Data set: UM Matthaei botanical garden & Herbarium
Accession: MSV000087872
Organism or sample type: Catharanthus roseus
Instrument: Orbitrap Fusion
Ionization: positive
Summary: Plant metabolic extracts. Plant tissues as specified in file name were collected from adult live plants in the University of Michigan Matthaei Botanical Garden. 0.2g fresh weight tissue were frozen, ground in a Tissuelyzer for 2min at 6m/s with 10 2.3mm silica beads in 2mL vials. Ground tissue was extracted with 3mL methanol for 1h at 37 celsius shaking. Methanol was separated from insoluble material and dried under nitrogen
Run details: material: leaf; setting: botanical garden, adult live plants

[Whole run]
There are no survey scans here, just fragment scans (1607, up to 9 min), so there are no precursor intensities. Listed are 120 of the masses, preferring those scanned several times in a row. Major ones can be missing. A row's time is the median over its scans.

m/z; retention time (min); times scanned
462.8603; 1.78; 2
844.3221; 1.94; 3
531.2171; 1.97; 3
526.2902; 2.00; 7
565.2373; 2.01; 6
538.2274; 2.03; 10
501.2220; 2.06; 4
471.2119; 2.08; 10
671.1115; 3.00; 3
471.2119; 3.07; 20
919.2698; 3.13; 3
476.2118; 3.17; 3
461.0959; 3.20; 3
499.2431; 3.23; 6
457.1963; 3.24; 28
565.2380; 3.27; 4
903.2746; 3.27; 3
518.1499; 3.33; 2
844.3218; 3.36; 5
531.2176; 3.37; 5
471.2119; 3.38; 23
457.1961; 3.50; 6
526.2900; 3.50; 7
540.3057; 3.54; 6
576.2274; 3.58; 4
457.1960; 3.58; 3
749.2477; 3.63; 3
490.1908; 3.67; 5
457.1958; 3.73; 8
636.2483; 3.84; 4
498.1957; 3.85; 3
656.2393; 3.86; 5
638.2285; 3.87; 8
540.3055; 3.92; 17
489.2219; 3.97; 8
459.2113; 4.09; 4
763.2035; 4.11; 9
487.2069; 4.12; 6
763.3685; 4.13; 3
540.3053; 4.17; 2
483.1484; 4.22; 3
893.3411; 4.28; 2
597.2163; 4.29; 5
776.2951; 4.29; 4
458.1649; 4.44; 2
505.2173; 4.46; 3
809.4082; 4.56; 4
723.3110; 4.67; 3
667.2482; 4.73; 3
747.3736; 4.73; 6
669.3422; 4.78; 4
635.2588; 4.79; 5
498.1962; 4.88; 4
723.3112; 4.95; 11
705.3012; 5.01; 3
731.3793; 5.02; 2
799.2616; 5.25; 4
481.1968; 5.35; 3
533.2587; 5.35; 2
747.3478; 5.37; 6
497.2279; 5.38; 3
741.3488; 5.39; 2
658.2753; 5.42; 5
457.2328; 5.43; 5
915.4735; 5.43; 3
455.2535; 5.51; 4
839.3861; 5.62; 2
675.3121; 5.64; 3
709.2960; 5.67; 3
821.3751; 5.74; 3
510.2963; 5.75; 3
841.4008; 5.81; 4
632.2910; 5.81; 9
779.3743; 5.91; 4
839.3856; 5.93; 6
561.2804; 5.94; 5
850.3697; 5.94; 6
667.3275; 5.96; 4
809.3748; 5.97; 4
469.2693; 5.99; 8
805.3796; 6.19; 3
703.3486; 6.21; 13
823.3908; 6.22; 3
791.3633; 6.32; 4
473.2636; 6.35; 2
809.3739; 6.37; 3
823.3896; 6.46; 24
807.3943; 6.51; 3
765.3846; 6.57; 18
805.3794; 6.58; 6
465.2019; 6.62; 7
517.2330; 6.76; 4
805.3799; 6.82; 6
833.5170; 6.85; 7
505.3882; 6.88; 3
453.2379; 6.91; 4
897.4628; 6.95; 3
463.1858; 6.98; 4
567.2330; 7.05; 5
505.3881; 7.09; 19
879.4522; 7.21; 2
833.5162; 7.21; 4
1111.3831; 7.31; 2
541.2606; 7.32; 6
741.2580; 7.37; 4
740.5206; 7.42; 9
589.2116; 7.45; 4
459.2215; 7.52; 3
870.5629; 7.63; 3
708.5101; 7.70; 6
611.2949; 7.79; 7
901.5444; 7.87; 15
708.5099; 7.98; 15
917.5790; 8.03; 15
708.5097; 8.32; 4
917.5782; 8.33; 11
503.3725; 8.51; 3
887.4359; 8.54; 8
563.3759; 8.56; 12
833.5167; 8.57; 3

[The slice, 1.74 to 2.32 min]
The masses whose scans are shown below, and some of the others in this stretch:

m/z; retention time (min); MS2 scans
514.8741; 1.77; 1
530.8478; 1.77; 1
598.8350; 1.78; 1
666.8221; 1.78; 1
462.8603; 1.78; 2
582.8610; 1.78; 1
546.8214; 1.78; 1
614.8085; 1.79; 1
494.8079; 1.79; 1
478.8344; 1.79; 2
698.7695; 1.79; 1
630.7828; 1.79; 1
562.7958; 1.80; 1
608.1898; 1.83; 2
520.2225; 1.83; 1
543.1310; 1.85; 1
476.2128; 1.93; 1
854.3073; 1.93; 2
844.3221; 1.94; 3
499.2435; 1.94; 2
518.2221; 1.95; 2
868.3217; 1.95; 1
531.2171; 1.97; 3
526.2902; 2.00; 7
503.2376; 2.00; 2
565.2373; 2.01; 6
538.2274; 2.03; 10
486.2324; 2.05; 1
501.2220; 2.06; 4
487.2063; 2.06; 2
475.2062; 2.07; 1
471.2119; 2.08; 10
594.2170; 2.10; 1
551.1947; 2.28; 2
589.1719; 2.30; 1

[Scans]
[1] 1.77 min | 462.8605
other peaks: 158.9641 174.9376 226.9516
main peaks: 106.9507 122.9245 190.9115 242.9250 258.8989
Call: Likely inorganic or metal-containing ion. Confidence 0.80.

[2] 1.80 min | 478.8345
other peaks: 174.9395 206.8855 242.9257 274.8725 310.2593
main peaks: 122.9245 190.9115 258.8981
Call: Likely inorganic or metal-containing ion. Confidence 0.80.

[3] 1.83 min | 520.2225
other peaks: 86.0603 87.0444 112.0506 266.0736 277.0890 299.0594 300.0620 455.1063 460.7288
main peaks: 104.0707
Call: Fragments with one fitting formula: 104.0707 C4H10NO2+, 87.0444 C4H7O2+. Formula candidates: C32H30N3O4+, score 0.16.

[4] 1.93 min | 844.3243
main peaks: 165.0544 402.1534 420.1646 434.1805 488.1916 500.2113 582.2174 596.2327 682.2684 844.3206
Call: No annotation.

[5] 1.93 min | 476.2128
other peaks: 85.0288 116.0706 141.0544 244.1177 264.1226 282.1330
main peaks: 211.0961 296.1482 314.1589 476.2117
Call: Level 4: C21H34NO11+.
Peaks:
- 85.0288 C4H5O2+
- 141.0544 C7H9O3+
- 211.0961 C11H15O4+
- 244.1177 C11H18NO5+
- 264.1226 C14H18NO4+
- 282.1330 C14H20NO5+
- 296.1482 C15H22NO5+
- 314.1589 C15H24NO6+
- 476.2117 C21H34NO11+ precursor

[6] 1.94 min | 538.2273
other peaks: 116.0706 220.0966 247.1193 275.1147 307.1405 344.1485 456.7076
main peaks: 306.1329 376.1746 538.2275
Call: Likely formula C26H35NO11 ([M+H]+, ion C26H36NO11+). Confidence 0.73.
Peaks:
- 220.0966 C12H14NO3+
- 275.1147 C15H17NO4+•
- 306.1329 C16H20NO5+
- 307.1405 C13H23O8+
- 344.1485 C19H22NO5+
- 376.1746 C20H26NO6+
- 538.2275 C26H36NO11+ precursor
Chance of each structure for C26H35NO11 [M+H]+:
- 35% C=CC1C(OC2OC(CO)C(O)C(O)C2O)OC=C(C(=O)OC)C1C=CC1=CC=CN(CCCC(=O)O)C1
- 5% 6-O-Methyldeacetylisoipecoside, C=CC1C(OC2OC(CO)C(O)C(O)C2O)OC=C(C(=O)OC)C1CC1NCCc2cc(OC)c(O)cc21
- 3% C=CC1C(OC2OC(CO)C(O)C(O)C2O)OC=C(C(=O)OC)C1CC1NCCc2cc(O)c(OC)cc21
- 57% other

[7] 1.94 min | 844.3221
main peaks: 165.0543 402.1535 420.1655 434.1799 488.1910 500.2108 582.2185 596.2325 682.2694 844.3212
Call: Neutral losses: C6H10O5 to 682.2694.

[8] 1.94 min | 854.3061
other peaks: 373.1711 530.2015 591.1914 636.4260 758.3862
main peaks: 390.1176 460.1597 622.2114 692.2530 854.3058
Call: Neutral losses: C6H10O5 to 692.2530, C12H20O10 to 530.2015.

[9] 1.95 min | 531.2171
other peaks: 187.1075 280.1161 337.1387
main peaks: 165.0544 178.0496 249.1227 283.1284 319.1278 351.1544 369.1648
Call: Neutral losses: C6H10O5 to 369.1648, C6H12O6 to 351.1544. Formula candidates: C23H35N2O12+, score 0.22.

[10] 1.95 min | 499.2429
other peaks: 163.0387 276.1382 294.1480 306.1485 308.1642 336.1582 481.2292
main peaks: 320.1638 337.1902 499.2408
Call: Neutral losses: C6H10O5 to 337.1902. Formula candidates: C27H35N2O7+, score 0.52. The first would be C27H34N2O7 as [M+H]+. Assuming C27H35N2O7+: fragments: 337.1902 C21H25N2O2+, 320.1638 C21H22NO2+, 308.1642 C20H22NO2+, 163.0387 C9H7O3+.

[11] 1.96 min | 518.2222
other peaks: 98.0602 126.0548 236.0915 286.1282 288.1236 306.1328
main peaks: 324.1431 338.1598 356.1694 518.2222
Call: Ion formula probably C23H36NO12+. Confidence 0.51.
Peaks:
- 98.0602 C5H8NO+
- 126.0548 C6H8NO2+
- 236.0915 C12H14NO4+
- 286.1282 C13H20NO6+
- 306.1328 C16H20NO5+
- 324.1431 C16H22NO6+
- 338.1598 C17H24NO6+
- 356.1694 C17H26NO7+
- 518.2222 C23H36NO12+ precursor

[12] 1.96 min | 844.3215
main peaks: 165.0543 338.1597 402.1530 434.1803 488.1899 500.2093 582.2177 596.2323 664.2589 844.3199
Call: Neutral losses: C6H12O6 to 664.2589.

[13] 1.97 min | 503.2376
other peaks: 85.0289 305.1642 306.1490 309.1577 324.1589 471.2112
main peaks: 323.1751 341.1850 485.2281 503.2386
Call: Likely formula C26H34N2O8 ([M+H]+, ion C26H35N2O8+). Confidence 0.84.
Peaks:
- 305.1642 C20H21N2O+
- 306.1490 C20H20NO2+
- 323.1751 C20H23N2O2+
- 324.1589 C20H22NO3+
- 341.1850 C20H25N2O3+
- 471.2112 C25H31N2O7+
- 485.2281 C26H33N2O7+
- 503.2386 C26H35N2O8+ precursor

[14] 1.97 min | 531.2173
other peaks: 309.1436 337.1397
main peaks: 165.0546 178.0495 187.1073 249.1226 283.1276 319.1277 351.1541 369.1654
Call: Neutral losses: C6H10O5 to 369.1654, C6H12O6 to 351.1541. Formula candidates: C23H35N2O12+, score 0.32.

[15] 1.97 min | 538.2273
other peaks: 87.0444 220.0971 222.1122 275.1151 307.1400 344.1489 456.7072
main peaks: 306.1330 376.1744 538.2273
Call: Likely formula C26H35NO11 ([M+H]+, ion C26H36NO11+). Confidence 0.73.
Peaks:
- 275.1151 C15H17NO4+•
- 306.1330 C16H20NO5+
- 307.1400 C13H23O8+
- 344.1489 C19H22NO5+
- 376.1744 C20H26NO6+
- 538.2273 C26H36NO11+ precursor
Chance of each structure for C26H35NO11 [M+H]+:
- 35% C=CC1C(OC2OC(CO)C(O)C(O)C2O)OC=C(C(=O)OC)C1C=CC1=CC=CN(CCCC(=O)O)C1
- 5% 6-O-Methyldeacetylisoipecoside, C=CC1C(OC2OC(CO)C(O)C(O)C2O)OC=C(C(=O)OC)C1CC1NCCc2cc(OC)c(O)cc21
- 3% C=CC1C(OC2OC(CO)C(O)C(O)C2O)OC=C(C(=O)OC)C1CC1NCCc2cc(O)c(OC)cc21
- 57% other

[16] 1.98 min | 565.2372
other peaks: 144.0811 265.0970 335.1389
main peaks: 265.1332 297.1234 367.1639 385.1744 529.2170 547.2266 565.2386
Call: Ion formula probably C27H37N2O11+. Confidence 0.71.
Peaks:
- 144.0811 C10H10N+
- 265.0970 C16H13N2O2+
- 265.1332 C17H17N2O+
- 297.1234 C17H17N2O3+
- 367.1639 C21H23N2O4+
- 385.1744 C21H25N2O5+
- 529.2170 C27H33N2O9+
- 547.2266 C27H35N2O10+
- 565.2386 C27H37N2O11+ precursor

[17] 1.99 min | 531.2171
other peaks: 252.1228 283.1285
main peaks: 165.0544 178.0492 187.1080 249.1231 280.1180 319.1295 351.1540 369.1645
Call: Neutral losses: C6H10O5 to 369.1645, C6H12O6 to 351.1540. Formula candidates: C23H35N2O12+, score 0.21.

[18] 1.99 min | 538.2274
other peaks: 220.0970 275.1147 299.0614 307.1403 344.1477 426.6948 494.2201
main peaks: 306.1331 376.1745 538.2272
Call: Likely formula C26H35NO11 ([M+H]+, ion C26H36NO11+). Confidence 0.73.
Peaks:
- 220.0970 C12H14NO3+
- 306.1331 C16H20NO5+
- 307.1403 C13H23O8+
- 376.1745 C20H26NO6+
- 538.2272 C26H36NO11+ precursor
Chance of each structure for C26H35NO11 [M+H]+:
- 35% C=CC1C(OC2OC(CO)C(O)C(O)C2O)OC=C(C(=O)OC)C1C=CC1=CC=CN(CCCC(=O)O)C1
- 5% 6-O-Methyldeacetylisoipecoside, C=CC1C(OC2OC(CO)C(O)C(O)C2O)OC=C(C(=O)OC)C1CC1NCCc2cc(OC)c(O)cc21
- 3% C=CC1C(OC2OC(CO)C(O)C(O)C2O)OC=C(C(=O)OC)C1CC1NCCc2cc(O)c(OC)cc21
- 57% other

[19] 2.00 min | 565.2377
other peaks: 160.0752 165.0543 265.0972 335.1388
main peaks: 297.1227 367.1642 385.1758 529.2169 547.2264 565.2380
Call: Ion formula probably C27H37N2O11+. Confidence 0.71.
Peaks:
- 160.0752 C10H10NO+
- 165.0543 C9H9O3+
- 265.0972 C16H13N2O2+
- 297.1227 C17H17N2O3+
- 367.1642 C21H23N2O4+
- 385.1758 C21H25N2O5+
- 529.2169 C27H33N2O9+
- 547.2264 C27H35N2O10+
- 565.2380 C27H37N2O11+ precursor

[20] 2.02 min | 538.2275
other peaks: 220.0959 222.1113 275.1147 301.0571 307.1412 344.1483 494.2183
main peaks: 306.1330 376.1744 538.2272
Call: Likely formula C26H35NO11 ([M+H]+, ion C26H36NO11+). Confidence 0.73.
Peaks:
- 220.0959 C12H14NO3+
- 306.1330 C16H20NO5+
- 307.1412 C16H21NO5+•
- 344.1483 C19H22NO5+
- 376.1744 C20H26NO6+
- 538.2272 C26H36NO11+ precursor
Chance of each structure for C26H35NO11 [M+H]+:
- 35% C=CC1C(OC2OC(CO)C(O)C(O)C2O)OC=C(C(=O)OC)C1C=CC1=CC=CN(CCCC(=O)O)C1
- 5% 6-O-Methyldeacetylisoipecoside, C=CC1C(OC2OC(CO)C(O)C(O)C2O)OC=C(C(=O)OC)C1CC1NCCc2cc(OC)c(O)cc21
- 3% C=CC1C(OC2OC(CO)C(O)C(O)C2O)OC=C(C(=O)OC)C1CC1NCCc2cc(O)c(OC)cc21
- 57% other

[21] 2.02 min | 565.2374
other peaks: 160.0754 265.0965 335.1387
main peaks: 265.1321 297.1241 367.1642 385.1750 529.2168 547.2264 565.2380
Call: Ion formula probably C27H37N2O11+. Confidence 0.71.
Peaks:
- 160.0754 C10H10NO+
- 265.0965 C16H13N2O2+
- 265.1321 C14H19NO4+•
- 297.1241 C17H17N2O3+
- 367.1642 C21H23N2O4+
- 385.1750 C21H25N2O5+
- 529.2168 C27H33N2O9+
- 547.2264 C27H35N2O10+
- 565.2380 C27H37N2O11+ precursor

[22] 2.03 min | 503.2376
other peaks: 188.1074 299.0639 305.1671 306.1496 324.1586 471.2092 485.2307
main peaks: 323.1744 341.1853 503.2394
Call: Likely formula C26H34N2O8 ([M+H]+, ion C26H35N2O8+). Confidence 0.84.
Peaks:
- 306.1496 C20H20NO2+
- 323.1744 C20H23N2O2+
- 324.1586 C20H22NO3+
- 341.1853 C20H25N2O3+
- 485.2307 C26H33N2O7+
- 503.2394 C26H35N2O8+ precursor

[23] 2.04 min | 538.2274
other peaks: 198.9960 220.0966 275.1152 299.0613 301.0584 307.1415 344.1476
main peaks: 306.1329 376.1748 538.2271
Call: Likely formula C26H35NO11 ([M+H]+, ion C26H36NO11+). Confidence 0.73.
Peaks:
- 220.0966 C12H14NO3+
- 275.1152 C15H17NO4+•
- 306.1329 C16H20NO5+
- 376.1748 C20H26NO6+
- 538.2271 C26H36NO11+ precursor
Chance of each structure for C26H35NO11 [M+H]+:
- 35% C=CC1C(OC2OC(CO)C(O)C(O)C2O)OC=C(C(=O)OC)C1C=CC1=CC=CN(CCCC(=O)O)C1
- 5% 6-O-Methyldeacetylisoipecoside, C=CC1C(OC2OC(CO)C(O)C(O)C2O)OC=C(C(=O)OC)C1CC1NCCc2cc(OC)c(O)cc21
- 3% C=CC1C(OC2OC(CO)C(O)C(O)C2O)OC=C(C(=O)OC)C1CC1NCCc2cc(O)c(OC)cc21
- 57% other

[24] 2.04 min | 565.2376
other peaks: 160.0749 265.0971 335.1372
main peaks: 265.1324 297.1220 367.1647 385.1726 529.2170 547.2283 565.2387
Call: Ion formula probably C27H37N2O11+. Confidence 0.71.
Peaks:
- 160.0749 C10H10NO+
- 265.0971 C16H13N2O2+
- 265.1324 C17H17N2O+
- 297.1220 C14H19NO6+•
- 335.1372 C17H21NO6+•
- 367.1647 C21H23N2O4+
- 385.1726 C15H29O11+
- 529.2170 C27H33N2O9+
- 547.2283 C27H35N2O10+
- 565.2387 C27H37N2O11+ precursor

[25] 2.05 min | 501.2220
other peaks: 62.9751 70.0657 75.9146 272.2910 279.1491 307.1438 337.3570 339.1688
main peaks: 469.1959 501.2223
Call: Likely formula C26H32N2O8 ([M+H]+, ion C26H33N2O8+). This scan alone may not settle the call. Confidence 0.80.
Peaks:
- 70.0657 C4H8N+
- 279.1491 C18H19N2O+
- 307.1438 C19H19N2O2+
- 339.1688 C17H25NO6+•
- 469.1959 C25H29N2O7+
- 501.2223 C26H33N2O8+ precursor

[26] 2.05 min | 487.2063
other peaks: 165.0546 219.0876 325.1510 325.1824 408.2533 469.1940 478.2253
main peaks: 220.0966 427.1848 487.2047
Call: Neutral losses: C2H4O2 to 427.1848. Formula candidates: C25H31N2O8+, score 0.43.

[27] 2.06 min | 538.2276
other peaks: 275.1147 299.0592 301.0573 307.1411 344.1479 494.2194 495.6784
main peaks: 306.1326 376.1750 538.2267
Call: Likely formula C26H35NO11 ([M+H]+, ion C26H36NO11+). Confidence 0.71.
Peaks:
- 275.1147 C15H17NO4+•
- 301.0573 C12H13O9+
- 306.1326 C16H20NO5+
- 344.1479 C19H22NO5+
- 376.1750 C20H26NO6+
- 538.2267 C26H36NO11+ precursor
Chance of each structure for C26H35NO11 [M+H]+:
- 34% C=CC1C(OC2OC(CO)C(O)C(O)C2O)OC=C(C(=O)OC)C1C=CC1=CC=CN(CCCC(=O)O)C1
- 5% 6-O-Methyldeacetylisoipecoside, C=CC1C(OC2OC(CO)C(O)C(O)C2O)OC=C(C(=O)OC)C1CC1NCCc2cc(OC)c(O)cc21
- 3% C=CC1C(OC2OC(CO)C(O)C(O)C2O)OC=C(C(=O)OC)C1CC1NCCc2cc(O)c(OC)cc21
- 58% other

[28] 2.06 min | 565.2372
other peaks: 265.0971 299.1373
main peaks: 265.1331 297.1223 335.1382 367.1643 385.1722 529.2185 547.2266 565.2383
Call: Ion formula probably C27H37N2O11+. Confidence 0.71.
Peaks:
- 265.0971 C16H13N2O2+
- 265.1331 C17H17N2O+
- 297.1223 C17H17N2O3+
- 335.1382 C17H21NO6+•
- 367.1643 C21H23N2O4+
- 385.1722 C15H29O11+
- 529.2185 C27H33N2O9+
- 547.2266 C27H35N2O10+
- 565.2383 C27H37N2O11+ precursor

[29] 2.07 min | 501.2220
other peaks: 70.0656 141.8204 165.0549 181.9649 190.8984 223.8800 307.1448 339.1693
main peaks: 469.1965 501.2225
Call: Likely formula C26H32N2O8 ([M+H]+, ion C26H33N2O8+). This scan alone may not settle the call. Confidence 0.81.
Peaks:
- 70.0656 C4H8N+
- 165.0549 C9H9O3+
- 307.1448 C19H19N2O2+
- 339.1693 C20H23N2O3+
- 469.1965 C25H29N2O7+
- 501.2225 C26H33N2O8+ precursor

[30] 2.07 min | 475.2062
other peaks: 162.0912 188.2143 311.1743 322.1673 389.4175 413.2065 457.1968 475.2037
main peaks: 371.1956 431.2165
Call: Ion formula probably C24H31N2O8+. This scan alone may not settle the call. Confidence 0.56.
Peaks:
- 162.0912 C10H12NO+
- 371.1956 C21H27N2O4+
- 431.2165 C23H31N2O6+
- 475.2037 C24H31N2O8+ precursor

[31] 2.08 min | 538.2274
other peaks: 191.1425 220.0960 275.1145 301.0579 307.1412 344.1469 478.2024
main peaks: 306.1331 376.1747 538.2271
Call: Likely formula C26H35NO11 ([M+H]+, ion C26H36NO11+). Confidence 0.73.
Peaks:
- 191.1425 C13H19O+
- 220.0960 C12H14NO3+
- 306.1331 C16H20NO5+
- 307.1412 C16H21NO5+•
- 376.1747 C20H26NO6+
- 538.2271 C26H36NO11+ precursor
Chance of each structure for C26H35NO11 [M+H]+:
- 35% C=CC1C(OC2OC(CO)C(O)C(O)C2O)OC=C(C(=O)OC)C1C=CC1=CC=CN(CCCC(=O)O)C1
- 5% 6-O-Methyldeacetylisoipecoside, C=CC1C(OC2OC(CO)C(O)C(O)C2O)OC=C(C(=O)OC)C1CC1NCCc2cc(OC)c(O)cc21
- 3% C=CC1C(OC2OC(CO)C(O)C(O)C2O)OC=C(C(=O)OC)C1CC1NCCc2cc(O)c(OC)cc21
- 57% other

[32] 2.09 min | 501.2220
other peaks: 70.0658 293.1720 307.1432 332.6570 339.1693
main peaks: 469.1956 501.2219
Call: Likely formula C26H32N2O8 ([M+H]+, ion C26H33N2O8+). This scan alone may not settle the call. Confidence 0.84.
Peaks:
- 70.0658 C4H8N+
- 293.1720 C12H25N2O6+
- 307.1432 C19H19N2O2+
- 339.1693 C20H23N2O3+
- 469.1956 C25H29N2O7+
- 501.2219 C26H33N2O8+ precursor

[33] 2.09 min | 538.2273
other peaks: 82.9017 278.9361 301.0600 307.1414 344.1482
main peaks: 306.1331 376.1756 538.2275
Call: Likely formula C26H35NO11 ([M+H]+, ion C26H36NO11+). Confidence 0.72.
Peaks:
- 301.0600 C15H11NO6+•
- 306.1331 C16H20NO5+
- 307.1414 C16H21NO5+•
- 344.1482 C19H22NO5+
- 376.1756 C20H26NO6+
- 538.2275 C26H36NO11+ precursor
Chance of each structure for C26H35NO11 [M+H]+:
- 35% C=CC1C(OC2OC(CO)C(O)C(O)C2O)OC=C(C(=O)OC)C1C=CC1=CC=CN(CCCC(=O)O)C1
- 5% 6-O-Methyldeacetylisoipecoside, C=CC1C(OC2OC(CO)C(O)C(O)C2O)OC=C(C(=O)OC)C1CC1NCCc2cc(OC)c(O)cc21
- 3% C=CC1C(OC2OC(CO)C(O)C(O)C2O)OC=C(C(=O)OC)C1CC1NCCc2cc(O)c(OC)cc21
- 57% other

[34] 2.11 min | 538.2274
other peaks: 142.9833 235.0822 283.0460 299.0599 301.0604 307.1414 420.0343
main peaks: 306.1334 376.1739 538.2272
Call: Ion formula probably C26H36NO11+. Confidence 0.73.
Peaks:
- 235.0822 C9H15O7+
- 283.0460 C12H11O8+
- 299.0599 C9H15O11+
- 306.1334 C16H20NO5+
- 307.1414 C16H21NO5+•
- 538.2272 C26H36NO11+ precursor
Chance of each structure for C26H35NO11 [M+H]+:
- 33% C=CC1C(OC2OC(CO)C(O)C(O)C2O)OC=C(C(=O)OC)C1C=CC1=CC=CN(CCCC(=O)O)C1
- 5% 6-O-Methyldeacetylisoipecoside, C=CC1C(OC2OC(CO)C(O)C(O)C2O)OC=C(C(=O)OC)C1CC1NCCc2cc(OC)c(O)cc21
- 3% C=CC1C(OC2OC(CO)C(O)C(O)C2O)OC=C(C(=O)OC)C1CC1NCCc2cc(O)c(OC)cc21
- 59% other

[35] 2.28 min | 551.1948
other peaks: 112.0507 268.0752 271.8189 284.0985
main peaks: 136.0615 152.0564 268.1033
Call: No annotation.

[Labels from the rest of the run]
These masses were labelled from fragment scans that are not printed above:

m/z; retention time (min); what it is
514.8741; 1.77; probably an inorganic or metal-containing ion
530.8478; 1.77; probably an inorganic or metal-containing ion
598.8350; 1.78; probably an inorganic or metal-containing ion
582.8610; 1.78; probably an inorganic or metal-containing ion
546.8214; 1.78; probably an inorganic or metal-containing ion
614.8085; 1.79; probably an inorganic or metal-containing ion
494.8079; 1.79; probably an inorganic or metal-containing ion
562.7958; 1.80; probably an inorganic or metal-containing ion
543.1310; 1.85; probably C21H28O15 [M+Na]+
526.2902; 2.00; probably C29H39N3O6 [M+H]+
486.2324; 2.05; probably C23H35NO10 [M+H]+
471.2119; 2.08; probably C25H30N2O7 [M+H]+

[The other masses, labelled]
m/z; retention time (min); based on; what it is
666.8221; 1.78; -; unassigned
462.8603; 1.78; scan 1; probably an inorganic or metal-containing ion
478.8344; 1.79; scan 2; probably an inorganic or metal-containing ion
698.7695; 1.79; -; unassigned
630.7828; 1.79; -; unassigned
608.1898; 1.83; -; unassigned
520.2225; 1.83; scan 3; unassigned
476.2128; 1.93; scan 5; C21H34NO11+
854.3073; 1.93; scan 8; unassigned
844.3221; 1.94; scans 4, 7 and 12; unassigned
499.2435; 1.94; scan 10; unassigned
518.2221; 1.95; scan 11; tentatively C23H36NO12+
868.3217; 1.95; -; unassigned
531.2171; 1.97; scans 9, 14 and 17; unassigned
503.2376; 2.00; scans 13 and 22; probably C26H34N2O8 [M+H]+
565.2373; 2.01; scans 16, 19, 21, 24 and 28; tentatively C27H37N2O11+
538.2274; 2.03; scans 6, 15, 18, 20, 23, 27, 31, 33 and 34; probably C26H35NO11 [M+H]+
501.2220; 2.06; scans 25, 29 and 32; probably C26H32N2O8 [M+H]+
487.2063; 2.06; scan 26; unassigned
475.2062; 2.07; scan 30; tentatively C24H31N2O8+
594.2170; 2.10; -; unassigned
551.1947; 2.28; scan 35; unassigned
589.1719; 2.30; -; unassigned